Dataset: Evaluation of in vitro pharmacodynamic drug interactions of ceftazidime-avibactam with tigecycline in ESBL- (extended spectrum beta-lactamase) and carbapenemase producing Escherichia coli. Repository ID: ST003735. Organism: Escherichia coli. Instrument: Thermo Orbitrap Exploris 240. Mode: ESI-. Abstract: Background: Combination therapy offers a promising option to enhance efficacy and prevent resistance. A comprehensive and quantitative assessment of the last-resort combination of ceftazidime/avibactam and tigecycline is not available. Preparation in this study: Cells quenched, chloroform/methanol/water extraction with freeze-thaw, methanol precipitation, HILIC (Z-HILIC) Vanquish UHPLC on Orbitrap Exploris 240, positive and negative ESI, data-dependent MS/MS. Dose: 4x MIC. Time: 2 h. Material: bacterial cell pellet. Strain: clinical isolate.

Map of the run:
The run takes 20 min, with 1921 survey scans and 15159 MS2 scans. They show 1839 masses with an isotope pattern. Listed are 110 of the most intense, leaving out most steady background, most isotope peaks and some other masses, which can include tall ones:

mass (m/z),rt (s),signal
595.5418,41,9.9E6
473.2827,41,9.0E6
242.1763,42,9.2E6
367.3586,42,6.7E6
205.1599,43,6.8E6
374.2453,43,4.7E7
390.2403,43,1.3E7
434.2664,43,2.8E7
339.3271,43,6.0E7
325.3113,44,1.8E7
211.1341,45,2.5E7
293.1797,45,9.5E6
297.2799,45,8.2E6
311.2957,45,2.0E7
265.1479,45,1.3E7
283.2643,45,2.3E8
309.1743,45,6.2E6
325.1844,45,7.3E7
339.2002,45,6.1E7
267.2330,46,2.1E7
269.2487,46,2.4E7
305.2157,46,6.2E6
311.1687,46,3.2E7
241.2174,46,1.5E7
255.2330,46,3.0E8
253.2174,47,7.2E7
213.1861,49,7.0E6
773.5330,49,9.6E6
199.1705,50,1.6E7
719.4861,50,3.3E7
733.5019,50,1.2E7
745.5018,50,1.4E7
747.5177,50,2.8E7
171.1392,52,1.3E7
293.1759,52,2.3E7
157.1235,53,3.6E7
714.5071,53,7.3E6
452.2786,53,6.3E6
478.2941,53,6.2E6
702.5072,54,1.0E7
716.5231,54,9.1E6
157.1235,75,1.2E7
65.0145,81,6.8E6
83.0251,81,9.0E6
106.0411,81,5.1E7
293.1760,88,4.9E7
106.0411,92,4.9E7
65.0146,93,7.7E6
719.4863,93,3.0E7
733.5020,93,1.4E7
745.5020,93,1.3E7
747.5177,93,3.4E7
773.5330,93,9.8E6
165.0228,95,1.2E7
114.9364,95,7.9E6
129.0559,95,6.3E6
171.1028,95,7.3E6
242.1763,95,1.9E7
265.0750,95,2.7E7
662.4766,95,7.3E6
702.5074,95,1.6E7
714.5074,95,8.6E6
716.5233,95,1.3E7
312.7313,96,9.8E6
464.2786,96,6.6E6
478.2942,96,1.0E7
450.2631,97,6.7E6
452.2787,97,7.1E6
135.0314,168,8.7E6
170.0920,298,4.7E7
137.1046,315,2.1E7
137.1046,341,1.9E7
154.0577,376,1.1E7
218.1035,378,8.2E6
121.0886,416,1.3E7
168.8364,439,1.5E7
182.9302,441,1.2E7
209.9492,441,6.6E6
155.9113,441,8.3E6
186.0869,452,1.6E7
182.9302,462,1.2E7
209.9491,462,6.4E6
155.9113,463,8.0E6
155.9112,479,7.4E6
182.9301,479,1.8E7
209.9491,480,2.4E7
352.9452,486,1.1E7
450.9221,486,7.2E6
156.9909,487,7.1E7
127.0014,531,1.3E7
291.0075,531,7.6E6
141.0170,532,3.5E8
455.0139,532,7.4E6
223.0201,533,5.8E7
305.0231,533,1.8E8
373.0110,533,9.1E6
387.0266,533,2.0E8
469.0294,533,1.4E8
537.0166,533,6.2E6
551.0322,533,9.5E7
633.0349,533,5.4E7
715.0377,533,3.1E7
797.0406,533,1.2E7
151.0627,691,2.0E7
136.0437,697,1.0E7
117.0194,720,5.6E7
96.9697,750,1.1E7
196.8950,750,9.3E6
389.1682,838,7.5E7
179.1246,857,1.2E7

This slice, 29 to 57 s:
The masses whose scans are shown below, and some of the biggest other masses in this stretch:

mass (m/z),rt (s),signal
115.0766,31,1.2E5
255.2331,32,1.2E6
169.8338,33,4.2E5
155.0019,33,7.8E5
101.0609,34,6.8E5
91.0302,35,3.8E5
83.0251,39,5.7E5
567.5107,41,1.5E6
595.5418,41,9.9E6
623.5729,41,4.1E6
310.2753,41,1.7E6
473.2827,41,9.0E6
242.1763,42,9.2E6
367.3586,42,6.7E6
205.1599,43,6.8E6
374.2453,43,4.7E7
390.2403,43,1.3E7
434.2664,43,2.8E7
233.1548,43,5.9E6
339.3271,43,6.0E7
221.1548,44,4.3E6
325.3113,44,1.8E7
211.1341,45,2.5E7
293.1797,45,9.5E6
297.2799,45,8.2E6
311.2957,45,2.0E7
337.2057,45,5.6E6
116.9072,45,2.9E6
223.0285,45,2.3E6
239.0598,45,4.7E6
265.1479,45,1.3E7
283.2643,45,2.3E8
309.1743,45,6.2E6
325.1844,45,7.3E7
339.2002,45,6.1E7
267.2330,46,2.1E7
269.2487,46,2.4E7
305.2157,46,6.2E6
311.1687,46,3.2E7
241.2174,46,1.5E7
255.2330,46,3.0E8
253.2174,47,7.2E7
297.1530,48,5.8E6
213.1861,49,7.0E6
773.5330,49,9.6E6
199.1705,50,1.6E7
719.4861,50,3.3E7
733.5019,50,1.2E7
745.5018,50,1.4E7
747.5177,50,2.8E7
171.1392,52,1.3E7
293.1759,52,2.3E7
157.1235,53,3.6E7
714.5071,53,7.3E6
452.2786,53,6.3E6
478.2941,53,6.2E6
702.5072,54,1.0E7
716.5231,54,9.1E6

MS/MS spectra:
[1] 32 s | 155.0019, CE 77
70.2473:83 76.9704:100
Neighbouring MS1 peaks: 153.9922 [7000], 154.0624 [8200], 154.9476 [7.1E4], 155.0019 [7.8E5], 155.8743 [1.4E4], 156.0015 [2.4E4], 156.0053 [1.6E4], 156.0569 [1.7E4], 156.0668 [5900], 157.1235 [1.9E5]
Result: Tentative composition C3H7O5S-. This scan alone may not settle the call. Confidence 0.90.
Assigned peaks: 76.9704: CHO2S- (C2H6O3 lost)

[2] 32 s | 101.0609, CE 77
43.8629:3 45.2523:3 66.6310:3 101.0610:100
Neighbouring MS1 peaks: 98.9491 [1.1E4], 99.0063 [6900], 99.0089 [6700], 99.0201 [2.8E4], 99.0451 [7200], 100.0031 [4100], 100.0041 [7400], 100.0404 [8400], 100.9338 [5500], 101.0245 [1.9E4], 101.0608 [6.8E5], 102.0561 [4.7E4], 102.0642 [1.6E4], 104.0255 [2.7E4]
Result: Tentative composition C5H9O2-. This scan alone may not settle the call.

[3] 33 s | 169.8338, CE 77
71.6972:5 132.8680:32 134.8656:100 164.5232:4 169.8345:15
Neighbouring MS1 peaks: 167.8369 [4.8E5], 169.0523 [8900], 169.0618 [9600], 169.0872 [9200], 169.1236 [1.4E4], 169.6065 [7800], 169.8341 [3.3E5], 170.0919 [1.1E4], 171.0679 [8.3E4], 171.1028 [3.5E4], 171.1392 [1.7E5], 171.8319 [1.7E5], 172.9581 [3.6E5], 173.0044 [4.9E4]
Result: Reads as inorganic or metal-containing ion. This scan alone may not settle the call. Confidence 0.78.

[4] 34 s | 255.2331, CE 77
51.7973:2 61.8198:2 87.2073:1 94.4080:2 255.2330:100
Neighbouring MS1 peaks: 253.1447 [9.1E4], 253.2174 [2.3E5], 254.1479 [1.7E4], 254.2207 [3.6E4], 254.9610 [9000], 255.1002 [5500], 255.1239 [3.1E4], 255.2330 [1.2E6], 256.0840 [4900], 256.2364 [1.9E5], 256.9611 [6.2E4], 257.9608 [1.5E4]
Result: Tentative composition C16H31O2-. This scan alone may not settle the call.

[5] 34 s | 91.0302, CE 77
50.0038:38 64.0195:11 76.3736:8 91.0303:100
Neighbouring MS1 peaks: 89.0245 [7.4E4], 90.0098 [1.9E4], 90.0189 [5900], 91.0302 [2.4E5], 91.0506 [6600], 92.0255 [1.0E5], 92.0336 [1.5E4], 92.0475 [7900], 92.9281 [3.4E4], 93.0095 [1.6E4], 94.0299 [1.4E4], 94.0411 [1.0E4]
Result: Ion C5H3N2-, likely [M-H]- of C5H4N2; structure open. Confidence 0.98.
Candidates for C5H4N2 [M-H]-, with the chance of each: Pyrrole-2-carbonitrile, N#Cc1ccc[nH]1 11%; 1H-pyrrole-3-carbonitrile, N#Cc1cc[nH]c1 7%; pent-2-enedinitrile, N#CC=CCC#N 3%; none of these 79%
Assigned peaks: 91.0303: precursor; 64.0195: C4H2N- (HCN lost); 50.0038: C3N- (C2H3N lost)

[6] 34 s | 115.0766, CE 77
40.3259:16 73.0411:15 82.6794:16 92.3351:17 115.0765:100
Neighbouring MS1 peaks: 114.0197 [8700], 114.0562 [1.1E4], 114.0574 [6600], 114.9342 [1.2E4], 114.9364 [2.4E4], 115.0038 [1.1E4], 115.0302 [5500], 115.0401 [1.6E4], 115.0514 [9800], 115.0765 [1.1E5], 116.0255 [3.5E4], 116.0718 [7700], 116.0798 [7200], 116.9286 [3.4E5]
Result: The ion is C6H11O2-. This scan alone may not settle the call.

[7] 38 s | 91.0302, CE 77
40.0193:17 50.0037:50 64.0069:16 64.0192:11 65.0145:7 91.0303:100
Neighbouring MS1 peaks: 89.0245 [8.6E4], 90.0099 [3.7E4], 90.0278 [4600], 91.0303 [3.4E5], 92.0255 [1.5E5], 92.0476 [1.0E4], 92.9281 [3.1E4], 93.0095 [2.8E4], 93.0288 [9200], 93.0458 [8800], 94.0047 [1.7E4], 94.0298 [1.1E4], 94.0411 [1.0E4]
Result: The ion is C5H3N2-. Confidence 1.00.
Assigned peaks: 91.0303: precursor; 65.0145: C3HN2- (C2H2 lost); 64.0192: C4H2N- (HCN lost); 64.0069: C3N2-•; 50.0037: C3N- (C2H3N lost)

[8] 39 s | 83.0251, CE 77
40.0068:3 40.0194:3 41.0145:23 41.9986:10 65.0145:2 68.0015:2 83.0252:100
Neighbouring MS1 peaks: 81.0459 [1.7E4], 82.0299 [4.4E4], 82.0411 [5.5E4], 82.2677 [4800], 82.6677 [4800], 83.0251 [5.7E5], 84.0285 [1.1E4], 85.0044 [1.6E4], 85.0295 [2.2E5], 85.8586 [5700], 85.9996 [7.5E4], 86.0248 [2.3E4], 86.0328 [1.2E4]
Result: Ion C3H3N2O-, likely [M-H]- of C3H4N2O; structure open. Confidence 0.98.
Candidates for C3H4N2O [M-H]-, with the chance of each: N-cyanoacetamide, CC(=O)NC#N 25%; none of these 75%
Assigned peaks: 83.0252: precursor; 65.0145: C3HN2- (H2O lost); 41.9986: CNO- (C2H3N lost); 40.0194: C2H2N- (HNCO lost)

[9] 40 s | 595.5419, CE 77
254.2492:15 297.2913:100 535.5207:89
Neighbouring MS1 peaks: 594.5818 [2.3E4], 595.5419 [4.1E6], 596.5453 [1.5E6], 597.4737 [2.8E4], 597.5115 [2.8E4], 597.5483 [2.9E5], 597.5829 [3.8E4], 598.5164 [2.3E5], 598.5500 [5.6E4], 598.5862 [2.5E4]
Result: The ion is C36H71N2O4-. Confidence 1.00. Class: Fatty Acyls.
Assigned peaks: 535.5207: C34H67N2O2- (C2H4O2 lost); 297.2913: C18H37N2O-; 254.2492: C16H32NO-

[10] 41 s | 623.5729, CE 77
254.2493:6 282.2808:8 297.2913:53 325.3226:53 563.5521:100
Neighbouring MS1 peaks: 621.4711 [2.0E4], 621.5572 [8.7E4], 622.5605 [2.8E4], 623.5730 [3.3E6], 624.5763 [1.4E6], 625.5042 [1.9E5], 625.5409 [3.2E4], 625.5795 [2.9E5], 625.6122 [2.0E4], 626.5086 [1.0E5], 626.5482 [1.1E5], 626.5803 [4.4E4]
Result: The ion is C38H75N2O4-. Confidence 0.99.
Assigned peaks: 563.5521: C36H71N2O2- (C2H4O2 lost); 325.3226: C20H41N2O-; 297.2913: C18H37N2O-; 282.2808: C18H36NO-; 254.2493: C16H32NO-

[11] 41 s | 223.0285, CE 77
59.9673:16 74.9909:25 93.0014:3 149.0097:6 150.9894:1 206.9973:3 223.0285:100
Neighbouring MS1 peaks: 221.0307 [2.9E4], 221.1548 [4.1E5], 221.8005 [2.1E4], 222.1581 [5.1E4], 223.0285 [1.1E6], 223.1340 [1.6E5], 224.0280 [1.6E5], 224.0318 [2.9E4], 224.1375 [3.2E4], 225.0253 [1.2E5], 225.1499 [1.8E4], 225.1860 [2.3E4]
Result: The ion is best explained as C7H11O6S-.
Assigned peaks: 223.0285: precursor; 206.9973: C6H7O6S- (CH4 lost); 149.0097: C4H5O6- (C3H6S lost); 93.0014: C2H5O2S-; 74.9909: C2H3OS-

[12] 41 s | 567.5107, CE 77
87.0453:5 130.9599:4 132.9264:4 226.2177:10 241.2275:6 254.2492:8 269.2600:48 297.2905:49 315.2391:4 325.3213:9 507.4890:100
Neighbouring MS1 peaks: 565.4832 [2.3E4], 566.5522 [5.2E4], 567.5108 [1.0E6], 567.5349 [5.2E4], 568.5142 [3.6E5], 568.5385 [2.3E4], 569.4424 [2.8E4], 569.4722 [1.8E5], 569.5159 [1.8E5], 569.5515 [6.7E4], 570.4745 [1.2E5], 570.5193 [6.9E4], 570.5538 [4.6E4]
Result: The ion is C34H67N2O4-. Confidence 0.96. Class: Fatty Acyls.
Assigned peaks: 507.4890: C32H63N2O2- (C2H4O2 lost); 325.3213: C20H41N2O-; 297.2905: C18H37N2O-; 269.2600: C16H33N2O-; 254.2492: C16H32NO-; 226.2177: C14H28NO-; 87.0453: C4H7O2-

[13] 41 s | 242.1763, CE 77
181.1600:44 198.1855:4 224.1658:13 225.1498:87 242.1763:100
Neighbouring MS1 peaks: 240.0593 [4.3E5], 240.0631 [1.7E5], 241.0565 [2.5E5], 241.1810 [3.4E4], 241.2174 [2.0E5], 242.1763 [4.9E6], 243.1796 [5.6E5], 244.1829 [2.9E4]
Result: Ion C13H24NO3-, likely [M-H]- of C13H25NO3; structure open. Confidence 1.00. Class: Fatty Acyls.
Candidates for C13H25NO3 [M-H]-, with the chance of each: 13-amino-13-oxotridecanoic acid, NC(=O)CCCCCCCCCCCC(=O)O (in silico) 17%; none of these 83%
Assigned peaks: 242.1763: precursor; 225.1498: C13H21O3- (NH3 lost); 224.1658: C13H22NO2- (H2O lost); 198.1855: C12H24NO- (CO2 lost); 181.1600: C12H21O- (CH3NO2 lost)

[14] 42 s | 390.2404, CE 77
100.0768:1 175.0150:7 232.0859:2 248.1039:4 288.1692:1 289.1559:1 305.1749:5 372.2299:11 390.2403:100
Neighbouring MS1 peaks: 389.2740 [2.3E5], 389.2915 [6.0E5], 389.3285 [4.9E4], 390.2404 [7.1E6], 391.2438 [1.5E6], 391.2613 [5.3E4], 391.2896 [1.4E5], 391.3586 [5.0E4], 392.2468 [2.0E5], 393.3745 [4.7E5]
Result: Ion C21H32N3O4-, likely [M-H]- of C21H33N3O4; structure open. Confidence 0.91.
Candidates for C21H33N3O4 [M-H]-, with the chance of each: CC(C)(C)C(=O)Nc1cc(NC(=O)C(C)(C)C)c(O)c(NC(=O)C(C)(C)C)c1 (in silico) 14%; CC(C)(C)NC(=O)c1cc(NC(=O)C(C)(C)C)c(O)c(NC(=O)C(C)(C)C)c1 6%; CC(C)(C)NC(=O)c1cc(NC(=O)C(C)(C)C)cc(NC(=O)C(C)(C)C)c1O 3%; none of these 77%
Assigned peaks: 390.2403: precursor; 372.2299: C21H30N3O3- (H2O lost); 289.1559: C16H21N2O3-; 248.1039: C12H14N3O3-; 232.0859: C12H12N2O3-•; 100.0768: C5H10NO-

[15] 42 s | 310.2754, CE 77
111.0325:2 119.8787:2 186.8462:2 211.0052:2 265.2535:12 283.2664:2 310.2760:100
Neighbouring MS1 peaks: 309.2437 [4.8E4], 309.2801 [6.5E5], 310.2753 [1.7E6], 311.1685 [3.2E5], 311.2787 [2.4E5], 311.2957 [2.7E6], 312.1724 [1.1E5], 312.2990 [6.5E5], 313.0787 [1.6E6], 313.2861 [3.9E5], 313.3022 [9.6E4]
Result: Tentative composition C19H36NO2-. Confidence 0.84.
Assigned peaks: 310.2760: precursor; 265.2535: C18H33O- (CH3NO lost)

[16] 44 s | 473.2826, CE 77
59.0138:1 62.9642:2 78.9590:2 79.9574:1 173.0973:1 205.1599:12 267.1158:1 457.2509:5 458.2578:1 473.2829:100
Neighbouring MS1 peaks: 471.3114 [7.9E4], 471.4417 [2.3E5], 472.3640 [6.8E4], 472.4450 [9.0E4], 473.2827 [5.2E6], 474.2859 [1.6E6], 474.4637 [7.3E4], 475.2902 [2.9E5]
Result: Ion C28H42O4P-, likely [M-H]- of C28H43O4P; structure open. Confidence 0.96. Class: Organic phosphoric acids and derivatives.
Candidates for C28H43O4P [M-H]-, with the chance of each: bis(2,4-ditert-butylphenyl) hydrogen phosphate, CC(C)(C)c1ccc(OP(=O)(O)Oc2ccc(C(C)(C)C)cc2C(C)(C)C)c(C(C)(C)C)c1 46%; bis(3,5-ditert-butyl-4-hydroxyphenyl)phosphinic acid, CC(C)(C)c1cc(P(=O)(O)c2cc(C(C)(C)C)c(O)c(C(C)(C)C)c2)cc(C(C)(C)C)c1O 9%; CC(C)(C)CC(C)(C)c1ccc(OP(=O)(O)Oc2ccc(C(C)(C)CC(C)(C)C)cc2)cc1 6%; bis(3,5-ditert-butylphenyl) hydrogen phosphate, CC(C)(C)c1cc(OP(=O)(O)Oc2cc(C(C)(C)C)cc(C(C)(C)C)c2)cc(C(C)(C)C)c1 3%; none of these 36%
Assigned peaks: 473.2829: precursor; 458.2578: C27H39O4P-•; 457.2509: C27H38O4P- (CH4 lost); 267.1158: C14H20O3P-; 205.1599: C14H21O-; 173.0973: C12H13O-; 78.9590: O3P-

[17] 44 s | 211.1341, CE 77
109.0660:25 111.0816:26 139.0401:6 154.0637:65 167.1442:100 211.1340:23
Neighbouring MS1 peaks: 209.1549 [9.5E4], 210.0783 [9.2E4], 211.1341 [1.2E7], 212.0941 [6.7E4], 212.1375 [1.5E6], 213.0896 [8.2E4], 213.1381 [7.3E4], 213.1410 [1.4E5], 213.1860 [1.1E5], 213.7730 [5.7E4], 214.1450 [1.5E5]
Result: Ion C12H19O3-, likely [M-H]- of C12H20O3; structure open. Confidence 0.99.
Candidates for C12H20O3 [M-H]-, with the chance of each: 2-tert-butyl-5,5-dimethyl-4-oxohex-2-enoic acid, CC(C)(C)C(=O)C=C(C(=O)O)C(C)(C)C 6%; 3,3-bis(2-methylpropyl)oxolane-2,5-dione, CC(C)CC1(CC(C)C)CC(=O)OC1=O 6%; 3,5-ditert-butyl-5-hydroxyfuran-2-one, CC(C)(C)C1=CC(O)(C(C)(C)C)OC1=O 6%; 3,4-ditert-butyloxolane-2,5-dione, CC(C)(C)C1C(=O)OC(=O)C1C(C)(C)C 3%; none of these 79%
Assigned peaks: 211.1340: precursor; 167.1442: C11H19O- (CO2 lost); 154.0637: C8H10O3-•; 139.0401: C7H7O3- (C5H12 lost); 111.0816: C7H11O-; 109.0660: C7H9O-

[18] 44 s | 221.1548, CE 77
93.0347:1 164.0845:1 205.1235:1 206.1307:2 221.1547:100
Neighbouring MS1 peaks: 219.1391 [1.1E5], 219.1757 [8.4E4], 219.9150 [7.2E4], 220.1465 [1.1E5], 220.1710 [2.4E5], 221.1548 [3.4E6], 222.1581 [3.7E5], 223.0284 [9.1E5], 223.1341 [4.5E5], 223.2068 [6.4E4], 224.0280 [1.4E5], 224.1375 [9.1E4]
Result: The ion is C14H21O2-. May be an in-source fragment. Confidence 1.00.
Assigned peaks: 221.1547: precursor; 206.1307: C13H18O2-•; 205.1235: C13H17O2- (CH4 lost); 164.0845: C10H12O2-•; 93.0347: C6H5O-

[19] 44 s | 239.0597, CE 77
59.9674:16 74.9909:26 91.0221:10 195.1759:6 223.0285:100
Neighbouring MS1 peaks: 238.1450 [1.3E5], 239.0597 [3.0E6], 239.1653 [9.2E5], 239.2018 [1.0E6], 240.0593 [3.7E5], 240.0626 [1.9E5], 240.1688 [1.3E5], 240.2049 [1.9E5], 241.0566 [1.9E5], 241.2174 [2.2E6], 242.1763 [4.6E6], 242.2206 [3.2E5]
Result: Formula C8H16O6S ([M-H]-), rings plus double bonds: 1. No structure assigned.
Assigned peaks: 223.0285: C7H11O6S- (CH4 lost); 91.0221: C3H7OS-; 74.9909: C2H3OS-

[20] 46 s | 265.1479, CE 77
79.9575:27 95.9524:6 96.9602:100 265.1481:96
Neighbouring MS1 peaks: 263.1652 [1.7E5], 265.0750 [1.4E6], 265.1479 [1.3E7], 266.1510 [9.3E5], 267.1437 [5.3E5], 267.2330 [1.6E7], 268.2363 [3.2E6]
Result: Dodecyl sulfate, CCCCCCCCCCCCOS(=O)(=O)O or a close isomer (C12H26O4S, [M-H]-). Confidence 0.91. Class: Organic sulfuric acids and derivatives.
Assigned peaks: 265.1481: precursor; 96.9602: HO4S-

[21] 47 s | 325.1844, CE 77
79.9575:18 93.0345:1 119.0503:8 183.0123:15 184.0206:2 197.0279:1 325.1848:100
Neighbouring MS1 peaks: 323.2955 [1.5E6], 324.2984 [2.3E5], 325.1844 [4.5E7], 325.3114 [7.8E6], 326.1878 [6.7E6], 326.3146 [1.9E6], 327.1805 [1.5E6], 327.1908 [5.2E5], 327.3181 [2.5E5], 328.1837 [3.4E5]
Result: Ion C18H29O3S-, likely [M-H]- of C18H30O3S; structure open. Confidence 0.99. Class: Benzene and substituted derivatives.
Candidates for C18H30O3S [M-H]-, with the chance of each: 4-dodecan-3-ylbenzenesulfonic acid, CCCCCCCCCC(CC)c1ccc(S(=O)(=O)O)cc1 14%; 2-dodecan-3-ylbenzenesulfonic acid, CCCCCCCCCC(CC)c1ccccc1S(=O)(=O)O 5%; 4-dodecan-2-ylbenzenesulfonic acid, CCCCCCCCCCC(C)c1ccc(S(=O)(=O)O)cc1 5%; none of these 76%
Assigned peaks: 325.1848: precursor; 197.0279: C9H9O3S-; 184.0206: C8H8O3S-•; 183.0123: C8H7O3S-; 119.0503: C8H7O-; 93.0345: C6H5O-

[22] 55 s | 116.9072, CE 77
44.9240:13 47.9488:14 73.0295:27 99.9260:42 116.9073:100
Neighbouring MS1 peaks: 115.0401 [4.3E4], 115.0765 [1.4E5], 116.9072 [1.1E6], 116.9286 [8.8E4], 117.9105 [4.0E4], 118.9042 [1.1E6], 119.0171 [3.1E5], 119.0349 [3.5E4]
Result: The ion is CCl3-. This scan alone may not settle the call.

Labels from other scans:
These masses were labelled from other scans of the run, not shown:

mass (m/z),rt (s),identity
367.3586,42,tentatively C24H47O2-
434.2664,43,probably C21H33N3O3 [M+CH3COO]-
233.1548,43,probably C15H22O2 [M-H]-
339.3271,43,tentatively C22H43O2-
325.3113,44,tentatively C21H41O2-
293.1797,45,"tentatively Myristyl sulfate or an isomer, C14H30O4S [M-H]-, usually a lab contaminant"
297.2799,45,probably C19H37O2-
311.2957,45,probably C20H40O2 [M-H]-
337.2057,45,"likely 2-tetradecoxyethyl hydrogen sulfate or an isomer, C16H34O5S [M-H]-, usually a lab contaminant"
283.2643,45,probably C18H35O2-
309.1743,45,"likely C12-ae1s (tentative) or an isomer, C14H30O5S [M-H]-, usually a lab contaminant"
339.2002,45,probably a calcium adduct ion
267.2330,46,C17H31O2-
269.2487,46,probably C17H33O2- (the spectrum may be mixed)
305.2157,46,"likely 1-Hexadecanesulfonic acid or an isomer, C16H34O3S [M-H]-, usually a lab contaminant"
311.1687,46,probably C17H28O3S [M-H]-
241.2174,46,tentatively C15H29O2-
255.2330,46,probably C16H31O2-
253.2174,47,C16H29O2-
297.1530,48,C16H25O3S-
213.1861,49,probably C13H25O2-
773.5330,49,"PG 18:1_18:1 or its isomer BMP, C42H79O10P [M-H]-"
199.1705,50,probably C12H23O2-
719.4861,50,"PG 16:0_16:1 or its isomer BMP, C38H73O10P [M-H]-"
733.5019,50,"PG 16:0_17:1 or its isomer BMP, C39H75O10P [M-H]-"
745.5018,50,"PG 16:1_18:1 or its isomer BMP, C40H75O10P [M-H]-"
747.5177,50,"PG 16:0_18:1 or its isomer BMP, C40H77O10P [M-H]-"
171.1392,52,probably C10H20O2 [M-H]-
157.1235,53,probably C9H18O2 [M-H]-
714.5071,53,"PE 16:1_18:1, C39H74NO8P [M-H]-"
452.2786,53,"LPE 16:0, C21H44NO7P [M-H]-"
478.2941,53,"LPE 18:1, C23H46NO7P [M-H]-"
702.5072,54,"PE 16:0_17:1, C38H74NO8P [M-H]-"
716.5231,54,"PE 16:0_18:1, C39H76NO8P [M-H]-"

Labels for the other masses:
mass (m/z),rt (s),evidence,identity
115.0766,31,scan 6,probably C6H11O2-
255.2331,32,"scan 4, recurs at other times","tentatively C16H31O2- (perhaps background, or a peak's tail)"
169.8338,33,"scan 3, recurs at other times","probably an inorganic or metal-containing ion (perhaps background, or a peak's tail)"
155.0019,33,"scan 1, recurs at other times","tentatively C3H7O5S- (perhaps background, or a peak's tail)"
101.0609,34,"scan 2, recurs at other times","tentatively C5H9O2- (perhaps background, or a peak's tail)"
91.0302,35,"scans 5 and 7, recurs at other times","probably C5H4N2 [M-H]- (perhaps background, or a peak's tail)"
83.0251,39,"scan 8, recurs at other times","probably C3H4N2O [M-H]- (perhaps background, or a peak's tail)"
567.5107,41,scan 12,C34H67N2O4-
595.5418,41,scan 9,C36H71N2O4-
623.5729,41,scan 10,C38H75N2O4-
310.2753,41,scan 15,tentatively C19H36NO2-
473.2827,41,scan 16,probably C28H43O4P [M-H]-
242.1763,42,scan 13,probably C13H25NO3 [M-H]-
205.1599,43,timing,probably an in-source fragment of the molecule that gives 473.2827 (C28H43O4P)
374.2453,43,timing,probably [M-H]- of the molecule that gives 434.2664 (C21H33N3O3)
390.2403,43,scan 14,probably C21H33N3O4 [M-H]-
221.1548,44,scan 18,C14H21O2-
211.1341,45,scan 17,probably C12H20O3 [M-H]-
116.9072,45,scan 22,probably CCl3-
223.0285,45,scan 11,C7H11O6S-
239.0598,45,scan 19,probably C8H16O6S [M-H]-
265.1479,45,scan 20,"Dodecyl sulfate or an isomer, C12H26O4S [M-H]-, usually a lab contaminant"
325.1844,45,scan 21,probably C18H30O3S [M-H]-
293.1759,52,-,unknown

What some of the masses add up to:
- At 41 s, 2 masses probably come from one molecule, C28H43O4P: 473.2827 [M-H]- and 205.1599 fragment.
- At 43 s, 2 masses probably come from one molecule, C21H33N3O3: 434.2664 [M+CH3COO]- and 374.2453 [M-H]-.